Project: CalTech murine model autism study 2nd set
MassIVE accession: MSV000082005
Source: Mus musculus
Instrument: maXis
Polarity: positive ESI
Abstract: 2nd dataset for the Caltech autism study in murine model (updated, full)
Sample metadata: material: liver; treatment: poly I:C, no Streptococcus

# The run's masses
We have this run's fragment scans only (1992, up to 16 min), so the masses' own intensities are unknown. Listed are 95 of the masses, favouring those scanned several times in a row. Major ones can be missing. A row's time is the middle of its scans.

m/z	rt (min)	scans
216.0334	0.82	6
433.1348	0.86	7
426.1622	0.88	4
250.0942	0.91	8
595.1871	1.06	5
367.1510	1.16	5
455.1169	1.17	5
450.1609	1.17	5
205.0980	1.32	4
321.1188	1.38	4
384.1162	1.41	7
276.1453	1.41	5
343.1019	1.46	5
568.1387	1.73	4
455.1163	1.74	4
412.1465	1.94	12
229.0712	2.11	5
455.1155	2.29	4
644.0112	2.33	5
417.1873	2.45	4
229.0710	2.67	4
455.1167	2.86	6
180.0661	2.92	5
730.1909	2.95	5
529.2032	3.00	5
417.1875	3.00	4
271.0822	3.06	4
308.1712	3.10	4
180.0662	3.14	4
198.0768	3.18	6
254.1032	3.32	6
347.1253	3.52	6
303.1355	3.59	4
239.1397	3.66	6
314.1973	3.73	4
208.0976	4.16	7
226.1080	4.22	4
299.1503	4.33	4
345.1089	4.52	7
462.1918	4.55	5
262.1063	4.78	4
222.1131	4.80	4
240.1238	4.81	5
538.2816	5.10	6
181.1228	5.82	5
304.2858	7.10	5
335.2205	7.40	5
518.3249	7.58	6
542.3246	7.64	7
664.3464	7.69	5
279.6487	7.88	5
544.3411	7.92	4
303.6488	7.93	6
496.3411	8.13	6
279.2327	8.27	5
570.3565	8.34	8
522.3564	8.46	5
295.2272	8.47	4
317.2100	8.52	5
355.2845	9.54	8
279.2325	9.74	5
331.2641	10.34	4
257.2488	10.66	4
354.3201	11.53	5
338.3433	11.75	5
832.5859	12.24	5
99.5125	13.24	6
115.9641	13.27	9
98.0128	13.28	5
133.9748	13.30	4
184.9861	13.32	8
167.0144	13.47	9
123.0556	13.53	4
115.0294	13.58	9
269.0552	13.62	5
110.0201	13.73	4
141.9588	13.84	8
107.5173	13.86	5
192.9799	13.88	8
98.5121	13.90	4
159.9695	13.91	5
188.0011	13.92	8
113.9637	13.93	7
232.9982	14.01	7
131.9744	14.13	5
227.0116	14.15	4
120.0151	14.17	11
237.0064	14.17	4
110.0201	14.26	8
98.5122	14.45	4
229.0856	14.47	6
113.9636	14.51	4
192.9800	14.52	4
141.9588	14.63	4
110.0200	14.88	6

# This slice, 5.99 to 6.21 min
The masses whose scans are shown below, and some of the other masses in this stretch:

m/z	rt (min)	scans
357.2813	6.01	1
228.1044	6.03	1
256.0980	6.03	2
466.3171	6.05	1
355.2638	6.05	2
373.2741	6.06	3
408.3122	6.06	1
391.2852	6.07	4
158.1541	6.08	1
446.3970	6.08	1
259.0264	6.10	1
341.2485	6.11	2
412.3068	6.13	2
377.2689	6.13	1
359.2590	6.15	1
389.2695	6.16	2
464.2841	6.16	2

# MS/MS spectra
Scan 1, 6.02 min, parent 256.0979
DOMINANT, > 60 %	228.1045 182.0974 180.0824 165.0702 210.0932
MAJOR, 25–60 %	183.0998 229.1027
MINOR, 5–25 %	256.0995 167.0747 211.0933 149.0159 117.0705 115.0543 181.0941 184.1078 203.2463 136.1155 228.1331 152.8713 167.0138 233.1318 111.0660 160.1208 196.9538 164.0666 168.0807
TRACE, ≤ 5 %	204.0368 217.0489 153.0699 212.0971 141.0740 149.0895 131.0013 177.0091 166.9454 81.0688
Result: Composition C15H14NO3+; not identified further. A better scan would help confirm this.

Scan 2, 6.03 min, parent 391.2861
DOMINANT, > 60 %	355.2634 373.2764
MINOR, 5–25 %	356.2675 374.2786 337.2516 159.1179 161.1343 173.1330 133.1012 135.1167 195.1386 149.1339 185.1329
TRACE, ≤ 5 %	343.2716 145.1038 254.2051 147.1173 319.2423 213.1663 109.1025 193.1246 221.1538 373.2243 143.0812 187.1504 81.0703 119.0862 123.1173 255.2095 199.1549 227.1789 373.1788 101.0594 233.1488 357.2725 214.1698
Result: Composition C24H39O4+; not identified further. Class: Steroids and steroid derivatives.
Annotated peaks:
- 133.1012 = C10H13+
- 135.1167 = C10H15+
- 147.1173 = C11H15+
- 159.1179 = C12H15+
- 173.1330 = C13H17+
- 185.1329 = C14H17+
- 195.1386 = C12H19O2+ (C12H20O2 lost)
- 319.2423 = C24H31+
- 337.2516 = C24H33O+ (3 H2O lost)
- 355.2634 = C24H35O2+ (2 H2O lost)
- 373.2764 = C24H37O3+ (H2O lost)

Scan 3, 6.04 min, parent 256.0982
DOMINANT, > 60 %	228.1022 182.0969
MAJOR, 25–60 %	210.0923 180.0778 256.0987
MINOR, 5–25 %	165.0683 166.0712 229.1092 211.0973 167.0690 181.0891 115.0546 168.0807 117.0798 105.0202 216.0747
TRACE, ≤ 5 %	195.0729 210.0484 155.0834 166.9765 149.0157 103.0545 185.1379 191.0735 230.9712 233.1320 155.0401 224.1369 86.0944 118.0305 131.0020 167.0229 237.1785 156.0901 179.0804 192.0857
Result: C15H14NO3+; most likely C15H13NO3 as [M+H]+. No structure assigned.
Annotated peaks:
- 103.0545 = C8H7+ (C7H7NO3 lost)
- 115.0546 = C9H7+ (C6H7NO3 lost)
- 168.0807 = C12H10N+ (C3H4O3 lost)
- 182.0969 = C13H12N+ (C2H2O3 lost)
- 210.0923 = C14H12NO+ (CH2O2 lost)
- 228.1022 = C14H14NO2+ (CO lost)
- 256.0987 = precursor
Chance of each structure for C15H13NO3 [M+H]+:
- O=Cc1ccc2n1C(Cc1ccccc1)C(=O)OC2 (0.16)
- not listed (0.84)

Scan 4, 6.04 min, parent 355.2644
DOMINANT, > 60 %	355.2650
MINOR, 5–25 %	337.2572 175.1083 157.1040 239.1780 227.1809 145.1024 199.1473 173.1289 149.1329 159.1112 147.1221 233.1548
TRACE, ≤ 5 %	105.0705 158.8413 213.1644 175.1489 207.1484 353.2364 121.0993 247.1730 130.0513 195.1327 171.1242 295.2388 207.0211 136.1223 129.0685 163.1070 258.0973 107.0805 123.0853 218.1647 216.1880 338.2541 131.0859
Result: Tentative composition C24H35O2+. May be an in-source fragment.

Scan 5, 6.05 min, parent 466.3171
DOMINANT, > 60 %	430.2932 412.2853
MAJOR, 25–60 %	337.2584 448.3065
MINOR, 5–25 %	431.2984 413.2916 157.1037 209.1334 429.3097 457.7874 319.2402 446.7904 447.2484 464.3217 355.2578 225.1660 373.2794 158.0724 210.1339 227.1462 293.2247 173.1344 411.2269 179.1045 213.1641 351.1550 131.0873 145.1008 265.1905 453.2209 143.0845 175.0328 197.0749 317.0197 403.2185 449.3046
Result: Composition C26H44NO6+; not identified further.

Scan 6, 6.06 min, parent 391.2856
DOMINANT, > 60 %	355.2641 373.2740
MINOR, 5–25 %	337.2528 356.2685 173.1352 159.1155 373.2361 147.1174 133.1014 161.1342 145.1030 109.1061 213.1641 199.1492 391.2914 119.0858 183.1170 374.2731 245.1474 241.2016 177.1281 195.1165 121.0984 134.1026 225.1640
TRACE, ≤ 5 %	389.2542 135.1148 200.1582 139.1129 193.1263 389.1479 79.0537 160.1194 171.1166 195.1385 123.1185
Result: Composition C24H39O4+; not identified further. Class: Steroids and steroid derivatives.
Annotated peaks:
- 79.0537 = C6H7+
- 119.0858 = C9H11+
- 133.1014 = C10H13+
- 139.1129 = C9H15O+
- 147.1174 = C11H15+
- 171.1166 = C13H15+
- 177.1281 = C12H17O+
- 183.1170 = C14H15+
- 195.1165 = C15H15+
- 195.1385 = C12H19O2+ (C12H20O2 lost)
- 199.1492 = C15H19+ (C9H20O4 lost)
- 213.1641 = C16H21+ (C8H18O4 lost)
- 337.2528 = C24H33O+ (3 H2O lost)
- 355.2641 = C24H35O2+ (2 H2O lost)
- 373.2740 = C24H37O3+ (H2O lost)

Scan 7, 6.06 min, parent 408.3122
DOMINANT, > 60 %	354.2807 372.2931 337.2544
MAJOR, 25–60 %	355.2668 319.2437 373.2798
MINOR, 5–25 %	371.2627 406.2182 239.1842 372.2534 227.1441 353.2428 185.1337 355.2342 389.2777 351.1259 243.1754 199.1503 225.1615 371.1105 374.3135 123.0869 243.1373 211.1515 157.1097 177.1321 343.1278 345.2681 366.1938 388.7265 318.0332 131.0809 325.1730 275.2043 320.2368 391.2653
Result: C24H42NO4+; most likely C24H41NO4 as [M+H]+. No structure assigned.

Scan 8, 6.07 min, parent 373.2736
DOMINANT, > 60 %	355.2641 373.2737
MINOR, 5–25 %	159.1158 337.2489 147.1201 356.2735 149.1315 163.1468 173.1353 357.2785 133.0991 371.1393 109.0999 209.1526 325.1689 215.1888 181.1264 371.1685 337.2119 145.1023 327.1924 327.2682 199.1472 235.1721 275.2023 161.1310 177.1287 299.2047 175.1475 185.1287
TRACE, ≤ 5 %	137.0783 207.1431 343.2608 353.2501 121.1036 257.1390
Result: Composition C24H37O3+; not identified further.
Annotated peaks:
- 145.1023 = C11H13+
- 175.1475 = C13H19+ (C11H18O3 lost)
- 177.1287 = C12H17O+ (C12H20O2 lost)
- 275.2023 = C18H27O2+ (C6H10O lost)
- 327.2682 = C23H35O+ (CH2O2 lost)
- 355.2641 = C24H35O2+ (H2O lost)
- 373.2737 = precursor

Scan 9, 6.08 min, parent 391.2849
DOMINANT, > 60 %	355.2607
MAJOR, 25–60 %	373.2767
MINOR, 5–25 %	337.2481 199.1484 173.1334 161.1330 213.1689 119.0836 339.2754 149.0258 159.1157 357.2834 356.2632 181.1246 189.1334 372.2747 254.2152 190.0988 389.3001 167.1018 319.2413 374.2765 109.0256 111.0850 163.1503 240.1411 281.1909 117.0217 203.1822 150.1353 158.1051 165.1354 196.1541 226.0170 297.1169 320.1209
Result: Composition C24H39O4+; not identified further.

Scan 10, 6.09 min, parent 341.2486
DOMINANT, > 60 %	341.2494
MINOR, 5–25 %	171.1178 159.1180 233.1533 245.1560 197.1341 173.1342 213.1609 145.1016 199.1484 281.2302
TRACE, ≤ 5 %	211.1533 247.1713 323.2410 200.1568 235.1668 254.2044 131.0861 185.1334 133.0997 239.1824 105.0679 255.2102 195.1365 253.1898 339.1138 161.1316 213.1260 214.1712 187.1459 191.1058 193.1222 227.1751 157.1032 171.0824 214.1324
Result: Composition C23H33O2+; not identified further. May be an in-source fragment.

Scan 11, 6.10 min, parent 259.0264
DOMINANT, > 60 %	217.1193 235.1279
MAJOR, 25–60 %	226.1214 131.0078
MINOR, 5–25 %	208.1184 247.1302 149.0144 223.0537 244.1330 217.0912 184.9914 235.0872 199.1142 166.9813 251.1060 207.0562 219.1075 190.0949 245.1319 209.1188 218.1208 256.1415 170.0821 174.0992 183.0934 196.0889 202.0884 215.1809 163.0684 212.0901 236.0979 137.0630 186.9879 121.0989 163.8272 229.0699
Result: Reads as iron adduct ion (FeC9H15O5+). A better scan would help confirm this.

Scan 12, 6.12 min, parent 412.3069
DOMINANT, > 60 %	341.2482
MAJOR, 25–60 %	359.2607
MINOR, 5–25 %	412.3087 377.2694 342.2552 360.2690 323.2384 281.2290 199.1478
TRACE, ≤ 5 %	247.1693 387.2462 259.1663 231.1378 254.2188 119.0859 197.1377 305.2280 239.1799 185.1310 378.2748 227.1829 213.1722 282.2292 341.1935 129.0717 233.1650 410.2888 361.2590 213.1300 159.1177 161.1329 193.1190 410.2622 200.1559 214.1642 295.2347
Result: [M+NH4]+ of C23H38O5; probably Norcholic acid, CC(CC(=O)O)C1CCC2C3C(O)CC4CC(O)CCC4(C)C3CC(O)C12C or a near isomer. Class: Steroids and steroid derivatives.
Annotated peaks:
- 199.1478 = C15H19+
- 323.2384 = C23H31O+
- 341.2482 = C23H33O2+
- 342.2552 = C23H34O2+•
- 359.2607 = C23H35O3+ (2 H2O + NH3 lost)
- 377.2694 = C23H37O4+ (H2O + NH3 lost)
- 412.3087 = precursor
Chance of each structure for C23H38O5 [M+NH4]+:
- Norcholic acid, CC(CC(=O)O)C1CCC2C3C(O)CC4CC(O)CCC4(C)C3CC(O)C12C (0.29)
- CC(CCC(=O)O)C1CCC2C1C(O)CC1C2C(O)CC2CC(O)CCC21C (0.06)
- Noravicholic acid, CC(CC(=O)O)C1C(O)CC2C3C(O)CC4CC(O)CCC4(C)C3CCC21C (0.05)
- not listed (0.60)

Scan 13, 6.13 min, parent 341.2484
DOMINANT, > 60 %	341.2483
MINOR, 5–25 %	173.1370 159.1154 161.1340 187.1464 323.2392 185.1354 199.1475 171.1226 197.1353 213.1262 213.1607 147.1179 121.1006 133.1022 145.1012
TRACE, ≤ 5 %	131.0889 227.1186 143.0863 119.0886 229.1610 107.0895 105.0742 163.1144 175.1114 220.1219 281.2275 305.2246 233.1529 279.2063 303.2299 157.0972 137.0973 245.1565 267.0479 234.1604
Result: Composition C23H33O2+; not identified further. May be an in-source fragment.

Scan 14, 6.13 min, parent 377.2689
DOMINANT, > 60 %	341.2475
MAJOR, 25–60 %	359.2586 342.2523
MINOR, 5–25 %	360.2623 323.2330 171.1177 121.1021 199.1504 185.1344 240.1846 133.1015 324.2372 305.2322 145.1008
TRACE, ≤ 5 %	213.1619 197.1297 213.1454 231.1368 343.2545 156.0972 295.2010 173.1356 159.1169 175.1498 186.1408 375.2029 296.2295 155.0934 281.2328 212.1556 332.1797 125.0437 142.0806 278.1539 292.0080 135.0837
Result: C23H37O4+; most likely C23H36O4 as [M+H]+. No structure assigned. A better scan would help confirm this.
Annotated peaks:
- 121.1021 = C9H13+
- 133.1015 = C10H13+
- 145.1008 = C11H13+
- 171.1177 = C13H15+
- 341.2475 = C23H33O2+ (2 H2O lost)
- 359.2586 = C23H35O3+ (H2O lost)
Chance of each structure:
- Norcholic acid, CC(CC(=O)O)C1CCC2C3C(O)CC4CC(O)CCC4(C)C3CC(O)C12C as [M+H-H2O]+ (0.07)
- CC(CC(=O)O)C1CCC2C3C=CC4CC(O)CCC4(C)C3CC(O)C12C as [M+H]+ (0.04)
- not listed (0.89)

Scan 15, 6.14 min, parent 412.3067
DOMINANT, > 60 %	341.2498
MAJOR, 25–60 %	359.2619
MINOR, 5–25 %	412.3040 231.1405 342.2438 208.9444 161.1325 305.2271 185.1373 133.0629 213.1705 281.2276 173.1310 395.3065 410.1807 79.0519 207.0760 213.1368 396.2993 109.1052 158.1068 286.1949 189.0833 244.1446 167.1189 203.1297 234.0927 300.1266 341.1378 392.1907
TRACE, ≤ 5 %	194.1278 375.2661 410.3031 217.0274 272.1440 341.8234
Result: Composition C23H42NO5+; not identified further. Class: Steroids and steroid derivatives.
Annotated peaks:
- 161.1325 = C12H17+
- 281.2276 = C21H29+
- 341.2498 = C23H33O2+
- 342.2438 = C22H32NO2+
- 412.3040 = precursor
Chance of each structure for C23H38O5 [M+NH4]+:
- Norcholic acid, CC(CC(=O)O)C1CCC2C3C(O)CC4CC(O)CCC4(C)C3CC(O)C12C (0.14)
- CC(CCC(=O)O)C1CCC2C1C(O)CC1C2C(O)CC2CC(O)CCC21C (0.10)
- CC(CCC(=O)O)C1CCC2C3C(O)CC4CC(O)CCC4C3CC(O)C12C (0.06)
- CC12CCC(O)CC1CC(O)C1C2CC(O)C2(C)C(CCCC(=O)O)CCC12 (0.05)
- Noravicholic acid, CC(CC(=O)O)C1C(O)CC2C3C(O)CC4CC(O)CCC4(C)C3CCC21C (0.04)
- not listed (0.61)

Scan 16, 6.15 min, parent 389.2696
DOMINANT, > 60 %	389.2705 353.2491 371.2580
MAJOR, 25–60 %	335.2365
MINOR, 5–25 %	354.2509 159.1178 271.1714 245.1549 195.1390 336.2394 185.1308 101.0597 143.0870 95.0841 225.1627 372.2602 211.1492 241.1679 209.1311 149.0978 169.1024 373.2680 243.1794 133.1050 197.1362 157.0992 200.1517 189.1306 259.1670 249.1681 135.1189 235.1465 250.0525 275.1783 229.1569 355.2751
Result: Composition C24H37O4+; not identified further. Class: Steroids and steroid derivatives.
Annotated peaks:
- 101.0597 = C5H9O2+
- 159.1178 = C12H15+
- 169.1024 = C13H13+
- 195.1390 = C12H19O2+ (C12H18O2 lost)
- 211.1492 = C16H19+ (C8H18O4 lost)
- 245.1549 = C16H21O2+ (C8H16O2 lost)
- 271.1714 = C18H23O2+ (C6H14O2 lost)
- 335.2365 = C24H31O+ (3 H2O lost)
- 353.2491 = C24H33O2+ (2 H2O lost)
- 371.2580 = C24H35O3+ (H2O lost)
- 389.2705 = precursor

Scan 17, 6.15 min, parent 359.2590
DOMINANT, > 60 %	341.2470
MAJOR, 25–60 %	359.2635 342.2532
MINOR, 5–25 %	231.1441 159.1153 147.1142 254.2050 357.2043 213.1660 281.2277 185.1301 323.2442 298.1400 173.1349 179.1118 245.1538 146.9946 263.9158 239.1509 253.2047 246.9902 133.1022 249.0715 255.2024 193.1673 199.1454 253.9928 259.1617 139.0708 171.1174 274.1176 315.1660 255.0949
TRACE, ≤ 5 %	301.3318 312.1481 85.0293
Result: Elutes with scan 12, and together they fit one molecule, C23H38O5, as [M+NH4]+ there and [M+H-2H2O]+ here. So this ion is probably C23H35O3+.
Annotated peaks:
- 85.0293 = C4H5O2+
- 133.1022 = C10H13+
- 171.1174 = C13H15+ (C10H20O3 lost)
- 245.1538 = C16H21O2+ (C7H14O lost)
- 254.2050 = C19H26+•
- 281.2277 = C21H29+ (C2H6O3 lost)
- 341.2470 = C23H33O2+ (H2O lost)

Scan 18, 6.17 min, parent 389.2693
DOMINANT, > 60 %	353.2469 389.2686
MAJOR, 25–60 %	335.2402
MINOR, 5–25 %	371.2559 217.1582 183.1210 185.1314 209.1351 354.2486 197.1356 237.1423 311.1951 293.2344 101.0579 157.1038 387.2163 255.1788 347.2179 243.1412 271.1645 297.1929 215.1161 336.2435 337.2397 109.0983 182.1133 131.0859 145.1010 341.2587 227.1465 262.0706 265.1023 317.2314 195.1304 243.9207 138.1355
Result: Composition C24H37O4+; not identified further.

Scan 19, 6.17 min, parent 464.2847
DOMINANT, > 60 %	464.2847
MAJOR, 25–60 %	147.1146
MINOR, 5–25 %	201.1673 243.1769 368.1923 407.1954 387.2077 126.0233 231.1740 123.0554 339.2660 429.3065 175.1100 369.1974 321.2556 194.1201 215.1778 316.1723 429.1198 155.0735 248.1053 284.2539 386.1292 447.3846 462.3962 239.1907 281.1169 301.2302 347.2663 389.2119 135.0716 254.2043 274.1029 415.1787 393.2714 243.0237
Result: Composition C26H42NO4S+; not identified further. A better scan would help confirm this.

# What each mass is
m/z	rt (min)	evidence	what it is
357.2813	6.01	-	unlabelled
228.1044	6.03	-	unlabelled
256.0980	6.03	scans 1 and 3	probably C15H13NO3 [M+H]+
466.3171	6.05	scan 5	probably C26H44NO6+
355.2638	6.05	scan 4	tentatively C24H35O2+
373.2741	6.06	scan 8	C24H37O3+
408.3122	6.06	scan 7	probably C24H41NO4 [M+H]+
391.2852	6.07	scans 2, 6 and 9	C24H39O4+
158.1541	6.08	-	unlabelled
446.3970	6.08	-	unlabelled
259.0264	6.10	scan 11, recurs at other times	probably an iron adduct ion (perhaps background, or a peak's tail)
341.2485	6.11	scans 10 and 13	probably C23H33O2+
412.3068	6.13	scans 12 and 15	likely Norcholic acid or an isomer, C23H38O5 [M+NH4]+
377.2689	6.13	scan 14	probably C23H36O4 [M+H]+
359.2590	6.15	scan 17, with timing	probably [M+H-2H2O]+ of the molecule that gives 412.3068 (likely Norcholic acid or an isomer)
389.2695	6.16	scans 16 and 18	C24H37O4+
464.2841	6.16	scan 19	probably C26H42NO4S+

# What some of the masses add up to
- At 6.13 min, 2 masses probably come from one molecule, likely Norcholic acid or an isomer (C23H38O5): 412.3068 [M+NH4]+ and 359.2590 [M+H-2H2O]+.